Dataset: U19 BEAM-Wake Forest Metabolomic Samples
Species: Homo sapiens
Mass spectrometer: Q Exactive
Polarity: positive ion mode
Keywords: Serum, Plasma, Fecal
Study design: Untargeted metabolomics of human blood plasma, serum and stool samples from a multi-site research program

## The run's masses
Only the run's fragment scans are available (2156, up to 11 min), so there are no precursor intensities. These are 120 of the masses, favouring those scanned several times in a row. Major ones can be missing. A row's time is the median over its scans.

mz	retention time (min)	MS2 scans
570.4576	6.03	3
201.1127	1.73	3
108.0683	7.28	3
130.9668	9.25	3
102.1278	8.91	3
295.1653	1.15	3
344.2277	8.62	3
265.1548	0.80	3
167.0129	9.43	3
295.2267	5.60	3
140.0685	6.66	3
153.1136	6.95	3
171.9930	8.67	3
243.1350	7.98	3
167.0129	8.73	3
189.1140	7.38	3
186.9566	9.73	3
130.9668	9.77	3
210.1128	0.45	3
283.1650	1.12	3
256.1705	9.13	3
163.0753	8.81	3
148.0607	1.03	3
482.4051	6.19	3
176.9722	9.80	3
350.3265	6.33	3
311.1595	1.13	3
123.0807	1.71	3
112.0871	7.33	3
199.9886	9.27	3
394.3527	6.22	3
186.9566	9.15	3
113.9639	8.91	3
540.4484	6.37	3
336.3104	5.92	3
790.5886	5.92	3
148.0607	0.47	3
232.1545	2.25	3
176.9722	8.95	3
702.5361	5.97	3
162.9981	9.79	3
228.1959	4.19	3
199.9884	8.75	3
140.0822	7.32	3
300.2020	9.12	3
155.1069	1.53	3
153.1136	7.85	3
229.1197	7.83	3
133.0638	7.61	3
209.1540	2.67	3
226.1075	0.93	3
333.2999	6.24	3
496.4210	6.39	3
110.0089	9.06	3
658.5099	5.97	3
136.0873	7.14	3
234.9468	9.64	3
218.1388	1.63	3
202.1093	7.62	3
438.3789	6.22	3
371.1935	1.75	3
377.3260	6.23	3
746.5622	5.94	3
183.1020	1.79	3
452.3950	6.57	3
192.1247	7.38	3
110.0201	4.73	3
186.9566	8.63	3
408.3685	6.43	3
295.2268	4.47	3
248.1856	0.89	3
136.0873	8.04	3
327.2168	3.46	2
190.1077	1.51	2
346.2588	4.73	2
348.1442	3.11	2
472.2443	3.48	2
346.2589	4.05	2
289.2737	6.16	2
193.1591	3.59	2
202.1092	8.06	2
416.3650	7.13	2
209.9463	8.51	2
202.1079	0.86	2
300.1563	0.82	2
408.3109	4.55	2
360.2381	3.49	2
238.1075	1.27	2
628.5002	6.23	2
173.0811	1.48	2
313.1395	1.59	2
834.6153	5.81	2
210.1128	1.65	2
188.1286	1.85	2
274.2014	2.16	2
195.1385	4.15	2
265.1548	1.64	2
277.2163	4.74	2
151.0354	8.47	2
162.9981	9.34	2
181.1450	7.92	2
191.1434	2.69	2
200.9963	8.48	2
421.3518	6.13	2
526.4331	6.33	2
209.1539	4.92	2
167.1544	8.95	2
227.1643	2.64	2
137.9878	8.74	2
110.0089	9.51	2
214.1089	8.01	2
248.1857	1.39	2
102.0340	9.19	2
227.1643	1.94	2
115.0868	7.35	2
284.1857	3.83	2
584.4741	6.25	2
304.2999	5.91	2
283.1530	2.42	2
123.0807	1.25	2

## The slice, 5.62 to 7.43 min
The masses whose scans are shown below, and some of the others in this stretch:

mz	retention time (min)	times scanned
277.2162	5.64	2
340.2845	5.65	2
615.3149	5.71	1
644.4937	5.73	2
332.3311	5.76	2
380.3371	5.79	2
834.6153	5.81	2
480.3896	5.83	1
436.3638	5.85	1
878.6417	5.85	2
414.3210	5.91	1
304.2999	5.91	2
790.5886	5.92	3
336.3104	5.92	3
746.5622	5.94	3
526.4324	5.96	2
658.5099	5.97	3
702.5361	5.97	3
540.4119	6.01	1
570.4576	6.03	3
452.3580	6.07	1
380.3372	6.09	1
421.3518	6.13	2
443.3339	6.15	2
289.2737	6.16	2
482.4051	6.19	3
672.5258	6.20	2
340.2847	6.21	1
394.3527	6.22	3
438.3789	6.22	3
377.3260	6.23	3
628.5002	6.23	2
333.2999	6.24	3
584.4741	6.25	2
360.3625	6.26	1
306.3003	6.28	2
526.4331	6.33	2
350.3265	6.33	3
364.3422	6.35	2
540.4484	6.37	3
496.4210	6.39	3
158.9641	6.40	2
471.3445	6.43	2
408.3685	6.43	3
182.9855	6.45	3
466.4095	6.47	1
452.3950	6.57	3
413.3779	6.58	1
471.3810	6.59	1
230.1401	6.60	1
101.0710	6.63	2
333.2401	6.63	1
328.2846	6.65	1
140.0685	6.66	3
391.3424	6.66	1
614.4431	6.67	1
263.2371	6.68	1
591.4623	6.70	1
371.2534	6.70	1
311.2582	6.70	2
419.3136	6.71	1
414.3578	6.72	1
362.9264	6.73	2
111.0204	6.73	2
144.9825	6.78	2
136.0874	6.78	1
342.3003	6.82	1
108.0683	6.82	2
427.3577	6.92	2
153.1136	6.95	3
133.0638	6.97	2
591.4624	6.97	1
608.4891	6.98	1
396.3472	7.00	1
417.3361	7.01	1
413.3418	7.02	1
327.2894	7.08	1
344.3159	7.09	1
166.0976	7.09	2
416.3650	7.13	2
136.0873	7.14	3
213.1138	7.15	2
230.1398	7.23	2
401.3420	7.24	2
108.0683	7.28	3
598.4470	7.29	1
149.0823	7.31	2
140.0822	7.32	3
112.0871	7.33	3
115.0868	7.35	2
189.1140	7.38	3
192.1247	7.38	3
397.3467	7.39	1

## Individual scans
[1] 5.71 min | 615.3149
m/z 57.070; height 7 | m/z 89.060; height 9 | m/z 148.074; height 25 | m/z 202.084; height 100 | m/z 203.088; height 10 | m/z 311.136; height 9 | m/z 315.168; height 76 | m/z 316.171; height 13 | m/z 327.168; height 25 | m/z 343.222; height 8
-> Likely formula C33H44N4O6 ([M+Na]+, ion C33H44N4NaO6+).
Assigned peaks: 343.222 C15H32N2NaO5+; 327.168 C17H24N2NaO3+; 315.168 C16H24N2NaO3+; 311.136 C16H20N2NaO3+; 202.084 C10H13NNaO2+; 148.074 C7H11NNaO+; 57.070 C4H9+
Candidates for C33H44N4O6 [M+Na]+, with the chance of each: C=CC1=C(C)C(Cc2[nH]c(CC3=C(CCC(=O)O)C(C)C(=CC4NC(=O)C(C)C4CC)N3)c(CCC(=O)O)c2C)NC1=O 0.14; not listed 0.86

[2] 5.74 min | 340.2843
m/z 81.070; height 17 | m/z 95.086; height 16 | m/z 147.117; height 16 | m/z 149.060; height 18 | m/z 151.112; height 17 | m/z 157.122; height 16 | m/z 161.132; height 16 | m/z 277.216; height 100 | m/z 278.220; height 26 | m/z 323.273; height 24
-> Ion formula C20H38NO3+; adduct and structure open.
Assigned peaks: 277.216 C18H29O2+; 161.132 C12H17+; 157.122 C9H17O2+; 151.112 C10H15O+; 149.060 C9H9O2+; 147.117 C11H15+; 95.086 C7H11+; 81.070 C6H9+

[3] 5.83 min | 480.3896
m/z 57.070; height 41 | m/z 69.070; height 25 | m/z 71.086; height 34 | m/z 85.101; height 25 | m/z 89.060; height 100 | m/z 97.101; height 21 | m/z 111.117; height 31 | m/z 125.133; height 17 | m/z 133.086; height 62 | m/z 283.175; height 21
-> Likely formula C25H50O7 ([M+NH4]+, ion C25H54NO7+).
Assigned peaks: 283.175 C12H27O7+; 125.133 C9H17+; 111.117 C8H15+; 97.101 C7H13+; 85.101 C6H13+; 71.086 C5H11+; 69.070 C5H9+; 57.070 C4H9+

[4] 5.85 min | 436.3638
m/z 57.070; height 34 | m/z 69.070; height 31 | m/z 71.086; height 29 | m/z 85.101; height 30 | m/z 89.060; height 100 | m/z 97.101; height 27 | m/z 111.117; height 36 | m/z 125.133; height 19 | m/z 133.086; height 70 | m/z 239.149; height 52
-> Likely formula C23H46O6 ([M+NH4]+, ion C23H50NO6+).
Assigned peaks: 239.149 C10H23O6+; 125.133 C9H17+; 111.117 C8H15+; 97.101 C7H13+; 85.101 C6H13+; 71.086 C5H11+; 69.070 C5H9+; 57.070 C4H9+
Candidates for C23H46O6 [M+NH4]+, with the chance of each: CCCCCCCCCCCC1COCCOCCOCCOCCOCCO1 (in silico) 0.07; CCCCCCCCCCCC=COCCOCCOCCOCCOCCO (in silico) 0.05; not listed 0.88

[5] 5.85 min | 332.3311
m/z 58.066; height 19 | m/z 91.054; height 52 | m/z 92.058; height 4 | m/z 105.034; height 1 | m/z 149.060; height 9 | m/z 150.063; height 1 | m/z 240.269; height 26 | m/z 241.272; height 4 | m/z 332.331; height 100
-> Benzyl-dimethyl-tetradecylammonium, CCCCCCCCCCCCCC[N+](C)(C)Cc1ccccc1 or a close isomer (C23H42N, [M]+).
Assigned peaks: 332.331 C23H42N+ precursor; 240.269 C16H34N+ (C7H8 lost); 91.054 C7H7+; 58.066 C3H8N+

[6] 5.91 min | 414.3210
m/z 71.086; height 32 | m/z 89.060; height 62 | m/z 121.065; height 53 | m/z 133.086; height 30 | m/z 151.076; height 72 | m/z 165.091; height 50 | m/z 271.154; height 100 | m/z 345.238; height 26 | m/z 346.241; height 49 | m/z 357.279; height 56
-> Likely formula C23H40O5 ([M+NH4]+, ion C23H44NO5+).
Assigned peaks: 271.154 C14H23O5+; 165.091 C10H13O2+; 151.076 C9H11O2+; 121.065 C8H9O+; 71.086 C5H11+
Candidates for C23H40O5 [M+NH4]+, with the chance of each: nonoxynol 4, CCCCCCCCCc1ccc(OCCOCCOCCOCCO)cc1 0.06; CCCCCCC(C)(C)c1ccc(OCCOCCOCCOCCO)cc1 0.04; not listed 0.90

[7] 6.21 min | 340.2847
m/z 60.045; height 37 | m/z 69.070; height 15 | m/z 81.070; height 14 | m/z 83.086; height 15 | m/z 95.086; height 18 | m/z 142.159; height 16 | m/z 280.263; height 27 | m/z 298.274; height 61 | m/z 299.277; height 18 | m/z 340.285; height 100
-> Likely formula C20H37NO3 ([M+H]+, ion C20H38NO3+).
Assigned peaks: 340.285 C20H38NO3+ precursor; 298.274 C18H36NO2+ (C2H2O lost); 280.263 C18H34NO+ (C2H4O2 lost); 142.159 C9H20N+; 95.086 C7H11+; 83.086 C6H11+; 81.070 C6H9+; 69.070 C5H9+; 60.045 C2H6NO+

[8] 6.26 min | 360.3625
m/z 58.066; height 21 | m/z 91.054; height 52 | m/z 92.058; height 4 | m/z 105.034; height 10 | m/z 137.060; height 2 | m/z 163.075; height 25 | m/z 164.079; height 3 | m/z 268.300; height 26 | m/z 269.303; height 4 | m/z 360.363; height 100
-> Cetalkonium, CCCCCCCCCCCCCCCC[N+](C)(C)Cc1ccccc1 or a close isomer (C25H46N, [M]+). Likely class: Benzene and substituted derivatives.
Assigned peaks: 360.363 C25H46N+ precursor; 268.300 C18H38N+ (C7H8 lost); 91.054 C7H7+; 58.066 C3H8N+

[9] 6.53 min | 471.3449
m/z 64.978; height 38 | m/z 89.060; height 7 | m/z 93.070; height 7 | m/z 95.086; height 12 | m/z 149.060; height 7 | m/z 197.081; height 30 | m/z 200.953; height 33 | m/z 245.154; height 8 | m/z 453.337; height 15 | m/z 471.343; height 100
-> Small ions: 95.086 C7H11+, 93.070 C7H9+, 89.060 C4H9O2+. Often a marker: 89.060 (polyethylene glycol unit); isomers are possible. No formula scored well. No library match.

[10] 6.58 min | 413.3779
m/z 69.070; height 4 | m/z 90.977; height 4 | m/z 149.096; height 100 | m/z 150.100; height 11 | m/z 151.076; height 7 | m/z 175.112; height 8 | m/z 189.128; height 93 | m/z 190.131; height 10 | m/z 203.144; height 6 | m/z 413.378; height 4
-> [M+H-H2O]+ of C29H50O2; a weak lead is alpha-Tocopherol, Cc1c(C)c2c(c(C)c1O)CCC(C)(CCCC(C)CCCC(C)CCCC(C)C)O2 or something close to it.
Assigned peaks: 413.378 C29H49O+ precursor; 203.144 C14H19O+; 189.128 C13H17O+; 175.112 C12H15O+; 149.096 C10H13O+

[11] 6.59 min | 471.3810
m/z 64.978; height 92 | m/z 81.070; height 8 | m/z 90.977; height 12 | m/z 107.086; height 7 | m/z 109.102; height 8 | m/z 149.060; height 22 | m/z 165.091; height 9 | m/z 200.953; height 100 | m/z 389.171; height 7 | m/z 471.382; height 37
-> Small ions: 165.091 C10H13O2+, 109.102 C8H13+, 107.086 C8H11+, 81.070 C6H9+. No formula scored well. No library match.

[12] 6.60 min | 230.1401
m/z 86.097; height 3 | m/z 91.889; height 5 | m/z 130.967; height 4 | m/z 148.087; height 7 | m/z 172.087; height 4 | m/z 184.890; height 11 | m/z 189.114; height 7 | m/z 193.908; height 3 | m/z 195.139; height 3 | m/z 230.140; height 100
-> Ion formula C12H16N5+; adduct and structure open. This scan alone may not settle the call.

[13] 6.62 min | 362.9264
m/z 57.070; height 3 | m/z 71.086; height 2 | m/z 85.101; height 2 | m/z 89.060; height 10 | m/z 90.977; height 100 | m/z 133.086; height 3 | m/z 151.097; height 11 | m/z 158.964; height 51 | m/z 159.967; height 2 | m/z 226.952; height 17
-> Likely salt cluster ion.

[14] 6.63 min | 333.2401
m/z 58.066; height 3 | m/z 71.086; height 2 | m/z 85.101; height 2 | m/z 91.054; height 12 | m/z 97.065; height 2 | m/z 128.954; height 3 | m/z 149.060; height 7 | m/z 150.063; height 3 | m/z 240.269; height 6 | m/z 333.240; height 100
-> Ion formula C19H34NaO3+; adduct and structure open. Another ion of the same compound would help confirm this.
Assigned peaks: 333.240 C19H34NaO3+ precursor; 97.065 C6H9O+; 91.054 C7H7+; 85.101 C6H13+; 71.086 C5H11+

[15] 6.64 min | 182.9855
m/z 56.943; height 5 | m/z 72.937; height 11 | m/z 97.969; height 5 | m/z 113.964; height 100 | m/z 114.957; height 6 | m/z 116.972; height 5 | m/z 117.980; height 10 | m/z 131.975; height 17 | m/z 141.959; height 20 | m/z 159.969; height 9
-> Likely inorganic or metal-containing ion.

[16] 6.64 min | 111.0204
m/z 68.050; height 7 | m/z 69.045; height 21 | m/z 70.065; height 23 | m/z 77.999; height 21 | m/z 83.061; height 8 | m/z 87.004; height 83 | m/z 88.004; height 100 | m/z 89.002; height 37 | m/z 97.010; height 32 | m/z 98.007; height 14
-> No formula scored well. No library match.

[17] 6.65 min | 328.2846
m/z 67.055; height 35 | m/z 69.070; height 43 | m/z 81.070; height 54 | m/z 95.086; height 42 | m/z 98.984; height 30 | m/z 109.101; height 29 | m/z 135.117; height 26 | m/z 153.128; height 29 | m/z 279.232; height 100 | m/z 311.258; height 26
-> Tentatively the lipid FA 18:2;O methyl ester (C19H34O3, [M+NH4]+).
Assigned peaks: 311.258 C19H35O3+ (NH3 lost); 279.232 C18H31O2+; 153.128 C10H17O+; 135.117 C10H15+; 109.101 C8H13+; 95.086 C7H11+; 81.070 C6H9+; 69.070 C5H9+; 67.055 C5H7+

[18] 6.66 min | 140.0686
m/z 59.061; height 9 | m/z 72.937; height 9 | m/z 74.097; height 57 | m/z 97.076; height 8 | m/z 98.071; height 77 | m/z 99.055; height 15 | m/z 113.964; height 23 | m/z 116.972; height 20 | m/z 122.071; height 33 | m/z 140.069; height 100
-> Small ions: 99.055 C4H7N2O+, 98.071 C4H8N3+, 59.061 C2H7N2+. No formula scored well. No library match.

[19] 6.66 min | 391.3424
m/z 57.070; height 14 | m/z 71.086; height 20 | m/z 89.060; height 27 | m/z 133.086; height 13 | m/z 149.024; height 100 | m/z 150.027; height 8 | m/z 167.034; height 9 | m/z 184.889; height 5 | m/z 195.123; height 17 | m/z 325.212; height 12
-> Tentative composition C22H47O5+.

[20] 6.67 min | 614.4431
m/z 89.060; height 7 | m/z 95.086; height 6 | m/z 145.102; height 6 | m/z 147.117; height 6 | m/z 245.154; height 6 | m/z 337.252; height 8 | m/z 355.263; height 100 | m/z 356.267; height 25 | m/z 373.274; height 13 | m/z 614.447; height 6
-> Likely formula C37H56O6 ([M+NH4]+, ion C37H60NO6+).
Assigned peaks: 614.447 C37H60NO6+ precursor; 373.274 C24H37O3+; 355.263 C24H35O2+; 337.252 C24H33O+; 245.154 C16H21O2+; 147.117 C11H15+; 145.102 C11H13+; 95.086 C7H11+
Candidates for C37H56O6 [M+NH4]+, with the chance of each: CC(C)Cc1ccc(C(C)C(=O)OC2CCC3(C)C(C2)CC(O)C2C3CC(O)C3(C)C(C(C)CCC(=O)O)CCC23)cc1 (in silico) 0.15; not listed 0.85

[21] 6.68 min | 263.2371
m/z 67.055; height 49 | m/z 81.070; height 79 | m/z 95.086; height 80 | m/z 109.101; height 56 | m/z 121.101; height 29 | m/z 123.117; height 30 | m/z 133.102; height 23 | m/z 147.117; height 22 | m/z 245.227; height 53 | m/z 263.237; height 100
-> Ion formula C18H31O+; adduct and structure open. Likely class: Fatty Acyls.
Assigned peaks: 263.237 C18H31O+ precursor; 245.227 C18H29+ (H2O lost); 147.117 C11H15+; 133.102 C10H13+; 123.117 C9H15+; 121.101 C9H13+; 109.101 C8H13+; 95.086 C7H11+; 81.070 C6H9+; 67.055 C5H7+

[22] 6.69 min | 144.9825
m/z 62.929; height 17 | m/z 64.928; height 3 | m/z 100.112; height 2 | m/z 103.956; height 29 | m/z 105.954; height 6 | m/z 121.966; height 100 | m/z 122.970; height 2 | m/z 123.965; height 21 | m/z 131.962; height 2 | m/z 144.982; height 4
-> Likely inorganic or metal-containing ion.

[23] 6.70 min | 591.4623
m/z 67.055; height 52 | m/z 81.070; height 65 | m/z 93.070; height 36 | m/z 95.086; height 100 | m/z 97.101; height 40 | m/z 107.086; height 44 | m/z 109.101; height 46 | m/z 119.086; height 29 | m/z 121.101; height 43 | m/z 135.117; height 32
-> Ion formula C36H63O6+; adduct and structure open.
Assigned peaks: 135.117 C10H15+; 121.101 C9H13+; 119.086 C9H11+; 109.101 C8H13+; 107.086 C8H11+; 97.101 C7H13+; 95.086 C7H11+; 93.070 C7H9+; 81.070 C6H9+; 67.055 C5H7+

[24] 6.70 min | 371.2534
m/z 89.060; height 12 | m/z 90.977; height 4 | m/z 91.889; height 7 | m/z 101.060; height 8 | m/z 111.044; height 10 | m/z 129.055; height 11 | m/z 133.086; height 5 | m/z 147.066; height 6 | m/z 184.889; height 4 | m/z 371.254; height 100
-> Small ions: 147.066 C6H11O4+, 133.086 C6H13O3+, 129.055 C6H9O3+, 111.044 C6H7O2+, 101.060 C5H9O2+, 89.060 C4H9O2+. Often a marker: 133.086 (polyethylene glycol unit), 89.060 (polyethylene glycol unit); isomers are possible. Ranked ion formulas (unconfirmed): C19H35N2O5+ 0.10. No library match.

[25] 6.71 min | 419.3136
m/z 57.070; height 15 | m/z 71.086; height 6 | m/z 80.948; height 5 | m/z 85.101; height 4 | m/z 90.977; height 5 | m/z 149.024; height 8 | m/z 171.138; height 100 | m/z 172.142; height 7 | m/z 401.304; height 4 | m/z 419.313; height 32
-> Tentative composition C24H44NaO4+. Another ion of the same compound would help confirm this.
Assigned peaks: 419.313 C24H44NaO4+ precursor; 171.138 C10H19O2+; 85.101 C6H13+; 71.086 C5H11+; 57.070 C4H9+

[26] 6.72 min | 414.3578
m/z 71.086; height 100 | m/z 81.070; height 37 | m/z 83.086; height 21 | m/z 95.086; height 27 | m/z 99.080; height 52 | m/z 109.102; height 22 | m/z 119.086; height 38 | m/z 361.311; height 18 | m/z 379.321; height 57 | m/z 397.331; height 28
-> Ion formula C24H48NO4+; adduct and structure open.
Assigned peaks: 397.331 C24H45O4+ (NH3 lost); 379.321 C24H43O3+ (H2O + NH3 lost); 361.311 C24H41O2+ (2 H2O + NH3 lost); 119.086 C9H11+; 109.102 C8H13+; 99.080 C6H11O+; 95.086 C7H11+; 83.086 C6H11+; 81.070 C6H9+; 71.086 C5H11+

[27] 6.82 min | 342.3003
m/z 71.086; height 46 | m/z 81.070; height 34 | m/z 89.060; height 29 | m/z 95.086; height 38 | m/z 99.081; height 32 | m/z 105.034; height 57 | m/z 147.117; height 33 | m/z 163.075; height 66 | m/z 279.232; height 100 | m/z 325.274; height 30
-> Likely formula C20H36O3 ([M+NH4]+, ion C20H40NO3+).
Assigned peaks: 325.274 C20H37O3+ (NH3 lost); 279.232 C18H31O2+; 147.117 C11H15+; 105.034 C7H5O+; 99.081 C6H11O+; 95.086 C7H11+; 81.070 C6H9+; 71.086 C5H11+

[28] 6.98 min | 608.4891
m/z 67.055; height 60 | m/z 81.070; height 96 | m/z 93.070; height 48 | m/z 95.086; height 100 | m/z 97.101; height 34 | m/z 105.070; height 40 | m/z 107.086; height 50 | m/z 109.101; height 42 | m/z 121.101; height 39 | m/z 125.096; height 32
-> Ion formula C36H66NO6+; adduct and structure open. Another ion of the same compound would help confirm this.
Assigned peaks: 125.096 C8H13O+; 121.101 C9H13+; 109.101 C8H13+; 107.086 C8H11+; 105.070 C8H9+; 97.101 C7H13+; 95.086 C7H11+; 93.070 C7H9+; 81.070 C6H9+; 67.055 C5H7+

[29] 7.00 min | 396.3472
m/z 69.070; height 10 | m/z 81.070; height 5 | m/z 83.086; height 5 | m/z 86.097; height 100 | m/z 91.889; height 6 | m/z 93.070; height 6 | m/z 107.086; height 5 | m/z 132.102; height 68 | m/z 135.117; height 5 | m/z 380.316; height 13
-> Level 3: C24H45NO3 | [M+H]+ | FA 18:1 amide of leucine or isomer. The chain is known only by its carbons and double bonds.
Assigned peaks: 135.117 C10H15+; 132.102 C6H14NO2+; 107.086 C8H11+; 93.070 C7H9+; 86.097 C5H12N+; 83.086 C6H11+; 81.070 C6H9+

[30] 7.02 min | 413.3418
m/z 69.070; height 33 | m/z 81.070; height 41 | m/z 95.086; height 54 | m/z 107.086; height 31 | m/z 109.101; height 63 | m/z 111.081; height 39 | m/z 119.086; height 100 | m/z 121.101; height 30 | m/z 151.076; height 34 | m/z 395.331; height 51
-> Likely formula C28H44O2 ([M+H]+, ion C28H45O2+).
Assigned peaks: 395.331 C28H43O+ (H2O lost); 151.076 C9H11O2+; 121.101 C9H13+; 119.086 C9H11+; 111.081 C7H11O+; 109.101 C8H13+; 107.086 C8H11+; 95.086 C7H11+; 81.070 C6H9+; 69.070 C5H9+

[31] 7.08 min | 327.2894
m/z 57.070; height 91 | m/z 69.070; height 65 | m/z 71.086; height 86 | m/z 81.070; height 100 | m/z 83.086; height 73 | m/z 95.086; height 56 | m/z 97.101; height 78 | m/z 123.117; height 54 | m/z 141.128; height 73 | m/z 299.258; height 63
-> Ion formula C20H39O3+; adduct and structure open.
Assigned peaks: 299.258 C18H35O3+ (C2H4 lost); 141.128 C9H17O+; 123.117 C9H15+; 97.101 C7H13+; 95.086 C7H11+; 83.086 C6H11+; 81.070 C6H9+; 71.086 C5H11+; 69.070 C5H9+; 57.070 C4H9+

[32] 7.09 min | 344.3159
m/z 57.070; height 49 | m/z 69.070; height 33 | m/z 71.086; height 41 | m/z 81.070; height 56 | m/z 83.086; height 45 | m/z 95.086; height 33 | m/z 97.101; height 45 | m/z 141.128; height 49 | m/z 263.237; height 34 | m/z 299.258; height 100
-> Ion formula C20H42NO3+; adduct and structure open.
Assigned peaks: 299.258 C18H35O3+ (C2H7N lost); 263.237 C18H31O+; 141.128 C9H17O+; 97.101 C7H13+; 95.086 C7H11+; 83.086 C6H11+; 81.070 C6H9+; 71.086 C5H11+; 69.070 C5H9+; 57.070 C4H9+

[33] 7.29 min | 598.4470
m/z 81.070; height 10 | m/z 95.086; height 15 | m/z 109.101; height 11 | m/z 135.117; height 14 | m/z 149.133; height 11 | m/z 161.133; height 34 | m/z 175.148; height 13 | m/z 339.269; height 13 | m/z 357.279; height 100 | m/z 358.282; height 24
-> Likely formula C37H56O5 ([M+NH4]+, ion C37H60NO5+).
Assigned peaks: 357.279 C24H37O2+; 339.269 C24H35O+; 175.148 C13H19+; 161.133 C12H17+; 149.133 C11H17+; 135.117 C10H15+; 109.101 C8H13+; 95.086 C7H11+; 81.070 C6H9+

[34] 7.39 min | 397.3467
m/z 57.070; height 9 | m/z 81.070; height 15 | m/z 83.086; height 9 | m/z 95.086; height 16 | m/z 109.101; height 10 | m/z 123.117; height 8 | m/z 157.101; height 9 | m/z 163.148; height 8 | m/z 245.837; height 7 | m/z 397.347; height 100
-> Ion formula C28H45O+; adduct and structure open.
Assigned peaks: 397.347 C28H45O+ precursor; 163.148 C12H19+; 157.101 C12H13+; 123.117 C9H15+; 109.101 C8H13+; 95.086 C7H11+; 83.086 C6H11+; 81.070 C6H9+; 57.070 C4H9+
Candidates for C28H44O [M+H]+, with the chance of each: CC(C)C(C)C=CC(C)C1CCC2C3CC(=O)C45CC4CCC5(C)C3CCC12C 0.25; CC(C)C(C)C=CC(C)C1CCC2C1(C)CCCC21C2CC3=C(CC(O)CC3)C21 0.19; CC(C)CCCC(C)C1CCC2C3CC45C=CC(=O)C4CCC5(C)C3CCC12C 0.07; not listed 0.49

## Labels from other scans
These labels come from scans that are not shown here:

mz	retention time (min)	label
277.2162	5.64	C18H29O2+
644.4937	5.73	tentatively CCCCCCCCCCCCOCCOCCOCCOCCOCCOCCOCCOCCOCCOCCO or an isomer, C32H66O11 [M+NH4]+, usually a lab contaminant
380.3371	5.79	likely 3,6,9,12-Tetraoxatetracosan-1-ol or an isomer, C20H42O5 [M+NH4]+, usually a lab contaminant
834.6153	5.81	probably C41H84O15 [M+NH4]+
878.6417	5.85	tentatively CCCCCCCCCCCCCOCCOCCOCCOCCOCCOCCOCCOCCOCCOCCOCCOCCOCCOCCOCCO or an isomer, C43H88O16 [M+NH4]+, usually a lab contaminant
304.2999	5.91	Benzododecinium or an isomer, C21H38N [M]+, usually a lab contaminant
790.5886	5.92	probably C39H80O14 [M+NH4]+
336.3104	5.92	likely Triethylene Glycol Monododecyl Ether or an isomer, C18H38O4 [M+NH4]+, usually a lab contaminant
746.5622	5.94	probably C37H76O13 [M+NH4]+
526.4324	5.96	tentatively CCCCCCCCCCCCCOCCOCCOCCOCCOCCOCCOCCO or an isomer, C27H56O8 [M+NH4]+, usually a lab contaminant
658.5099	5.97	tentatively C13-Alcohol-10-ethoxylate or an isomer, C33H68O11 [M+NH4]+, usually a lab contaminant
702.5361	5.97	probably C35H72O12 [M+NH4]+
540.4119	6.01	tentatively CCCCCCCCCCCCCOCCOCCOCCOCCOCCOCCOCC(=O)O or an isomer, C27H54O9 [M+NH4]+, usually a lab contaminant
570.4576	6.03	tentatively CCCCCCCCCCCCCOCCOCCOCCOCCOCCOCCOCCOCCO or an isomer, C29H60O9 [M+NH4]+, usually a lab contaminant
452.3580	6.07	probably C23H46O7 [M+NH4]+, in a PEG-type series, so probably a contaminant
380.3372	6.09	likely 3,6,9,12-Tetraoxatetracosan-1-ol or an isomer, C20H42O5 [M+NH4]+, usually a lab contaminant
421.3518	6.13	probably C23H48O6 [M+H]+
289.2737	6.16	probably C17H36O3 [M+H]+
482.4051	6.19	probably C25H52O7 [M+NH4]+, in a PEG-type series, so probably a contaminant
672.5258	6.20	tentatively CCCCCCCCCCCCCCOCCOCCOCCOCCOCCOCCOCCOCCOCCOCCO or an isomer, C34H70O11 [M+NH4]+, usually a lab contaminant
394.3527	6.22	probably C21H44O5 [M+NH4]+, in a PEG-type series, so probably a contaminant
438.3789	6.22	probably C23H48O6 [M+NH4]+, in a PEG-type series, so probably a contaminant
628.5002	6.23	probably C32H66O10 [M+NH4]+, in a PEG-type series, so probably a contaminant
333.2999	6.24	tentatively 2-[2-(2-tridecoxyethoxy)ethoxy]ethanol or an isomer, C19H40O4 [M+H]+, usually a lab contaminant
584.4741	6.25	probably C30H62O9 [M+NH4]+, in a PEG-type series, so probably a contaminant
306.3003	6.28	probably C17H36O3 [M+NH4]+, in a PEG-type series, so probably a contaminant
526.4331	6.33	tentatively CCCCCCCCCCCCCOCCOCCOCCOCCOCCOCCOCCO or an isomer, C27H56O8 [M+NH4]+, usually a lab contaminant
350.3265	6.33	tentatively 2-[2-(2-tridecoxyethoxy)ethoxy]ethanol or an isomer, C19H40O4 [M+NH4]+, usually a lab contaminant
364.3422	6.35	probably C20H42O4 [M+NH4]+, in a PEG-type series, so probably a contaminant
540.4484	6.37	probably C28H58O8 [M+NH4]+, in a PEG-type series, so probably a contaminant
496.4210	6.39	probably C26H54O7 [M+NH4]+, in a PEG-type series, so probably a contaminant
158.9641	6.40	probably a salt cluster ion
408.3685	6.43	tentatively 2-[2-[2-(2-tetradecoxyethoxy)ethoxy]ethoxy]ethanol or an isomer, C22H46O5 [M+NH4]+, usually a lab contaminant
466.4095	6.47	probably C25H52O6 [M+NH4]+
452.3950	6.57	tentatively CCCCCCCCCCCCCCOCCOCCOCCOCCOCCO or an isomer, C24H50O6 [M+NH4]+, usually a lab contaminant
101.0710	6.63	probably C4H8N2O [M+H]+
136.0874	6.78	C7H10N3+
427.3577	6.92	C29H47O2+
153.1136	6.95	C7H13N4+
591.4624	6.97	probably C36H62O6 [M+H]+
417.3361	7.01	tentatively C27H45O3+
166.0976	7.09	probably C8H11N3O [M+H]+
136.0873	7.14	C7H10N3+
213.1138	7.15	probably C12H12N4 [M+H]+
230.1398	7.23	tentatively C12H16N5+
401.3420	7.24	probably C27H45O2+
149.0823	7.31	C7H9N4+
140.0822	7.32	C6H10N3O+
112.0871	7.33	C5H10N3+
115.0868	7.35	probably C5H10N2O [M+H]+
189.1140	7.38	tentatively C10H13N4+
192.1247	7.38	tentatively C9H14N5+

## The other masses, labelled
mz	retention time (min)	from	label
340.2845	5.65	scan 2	C20H38NO3+
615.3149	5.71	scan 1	probably C33H44N4O6 [M+Na]+
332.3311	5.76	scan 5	Benzyl-dimethyl-tetradecylammonium or an isomer, C23H42N [M]+, usually a lab contaminant
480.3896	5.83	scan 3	probably C25H50O7 [M+NH4]+
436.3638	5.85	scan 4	probably C23H46O6 [M+NH4]+
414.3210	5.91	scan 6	probably C23H40O5 [M+NH4]+
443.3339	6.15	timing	probably [M+Na]+ of the molecule that gives 421.3518 (C23H48O6)
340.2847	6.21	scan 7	probably C20H37NO3 [M+H]+
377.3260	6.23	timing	probably [M+H]+ of the molecule that gives 394.3527 (C21H44O5), in a PEG-type series, so probably a contaminant
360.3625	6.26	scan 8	Cetalkonium or an isomer, C25H46N [M]+, usually a lab contaminant
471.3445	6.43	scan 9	no label
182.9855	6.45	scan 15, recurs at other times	probably an inorganic or metal-containing ion (perhaps background, or a peak's tail)
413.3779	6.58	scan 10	tentatively alpha-Tocopherol or an isomer, C29H50O2 [M+H-H2O]+
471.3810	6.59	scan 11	no label
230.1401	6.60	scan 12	probably C12H16N5+
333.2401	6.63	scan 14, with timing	probably [M+Na]+ of the molecule that gives 328.2846 (tentatively FA 18:2;O methyl ester)
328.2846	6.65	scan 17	tentatively FA 18:2;O methyl ester, C19H34O3 [M+NH4]+
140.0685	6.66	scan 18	no label
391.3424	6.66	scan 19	tentatively C22H47O5+
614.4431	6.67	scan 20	probably C37H56O6 [M+NH4]+
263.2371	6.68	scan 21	C18H31O+
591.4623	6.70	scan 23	C36H63O6+
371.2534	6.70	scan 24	no label
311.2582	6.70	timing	probably [M+H]+ of the molecule that gives 328.2846 (tentatively FA 18:2;O methyl ester)
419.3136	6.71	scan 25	tentatively C24H44NaO4+
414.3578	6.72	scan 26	C24H48NO4+
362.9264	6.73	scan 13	probably a salt cluster ion
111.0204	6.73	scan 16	no label
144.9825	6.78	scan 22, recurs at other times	probably an inorganic or metal-containing ion (perhaps background, or a peak's tail)
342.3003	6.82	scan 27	probably C20H36O3 [M+NH4]+
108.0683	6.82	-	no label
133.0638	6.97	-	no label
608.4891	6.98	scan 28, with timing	probably [M+NH4]+ of the molecule that gives 591.4624 (C36H62O6)
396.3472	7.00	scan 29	tentatively FA 18:1 amide of leucine or an isomer, C24H45NO3 [M+H]+
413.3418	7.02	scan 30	probably C28H44O2 [M+H]+
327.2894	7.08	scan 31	C20H39O3+
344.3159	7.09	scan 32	C20H42NO3+
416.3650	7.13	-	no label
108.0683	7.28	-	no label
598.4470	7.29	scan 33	probably C37H56O5 [M+NH4]+
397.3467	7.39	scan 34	C28H45O+

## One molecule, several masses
- At 6.13 min, 2 masses probably come from one molecule, C23H48O6: 421.3518 [M+H]+ and 443.3339 [M+Na]+.
- At 6.22 min, 2 masses probably come from one molecule, C21H44O5, in a PEG-type series, so probably a contaminant: 394.3527 [M+NH4]+ and 377.3260 [M+H]+.
- At 6.65 min, 3 masses probably come from one molecule, tentatively FA 18:2;O methyl ester (C19H34O3): 328.2846 [M+NH4]+, 311.2582 [M+H]+ and 333.2401 [M+Na]+.
- At 6.97 min, 2 masses probably come from one molecule, C36H62O6: 591.4624 [M+H]+ and 608.4891 [M+NH4]+.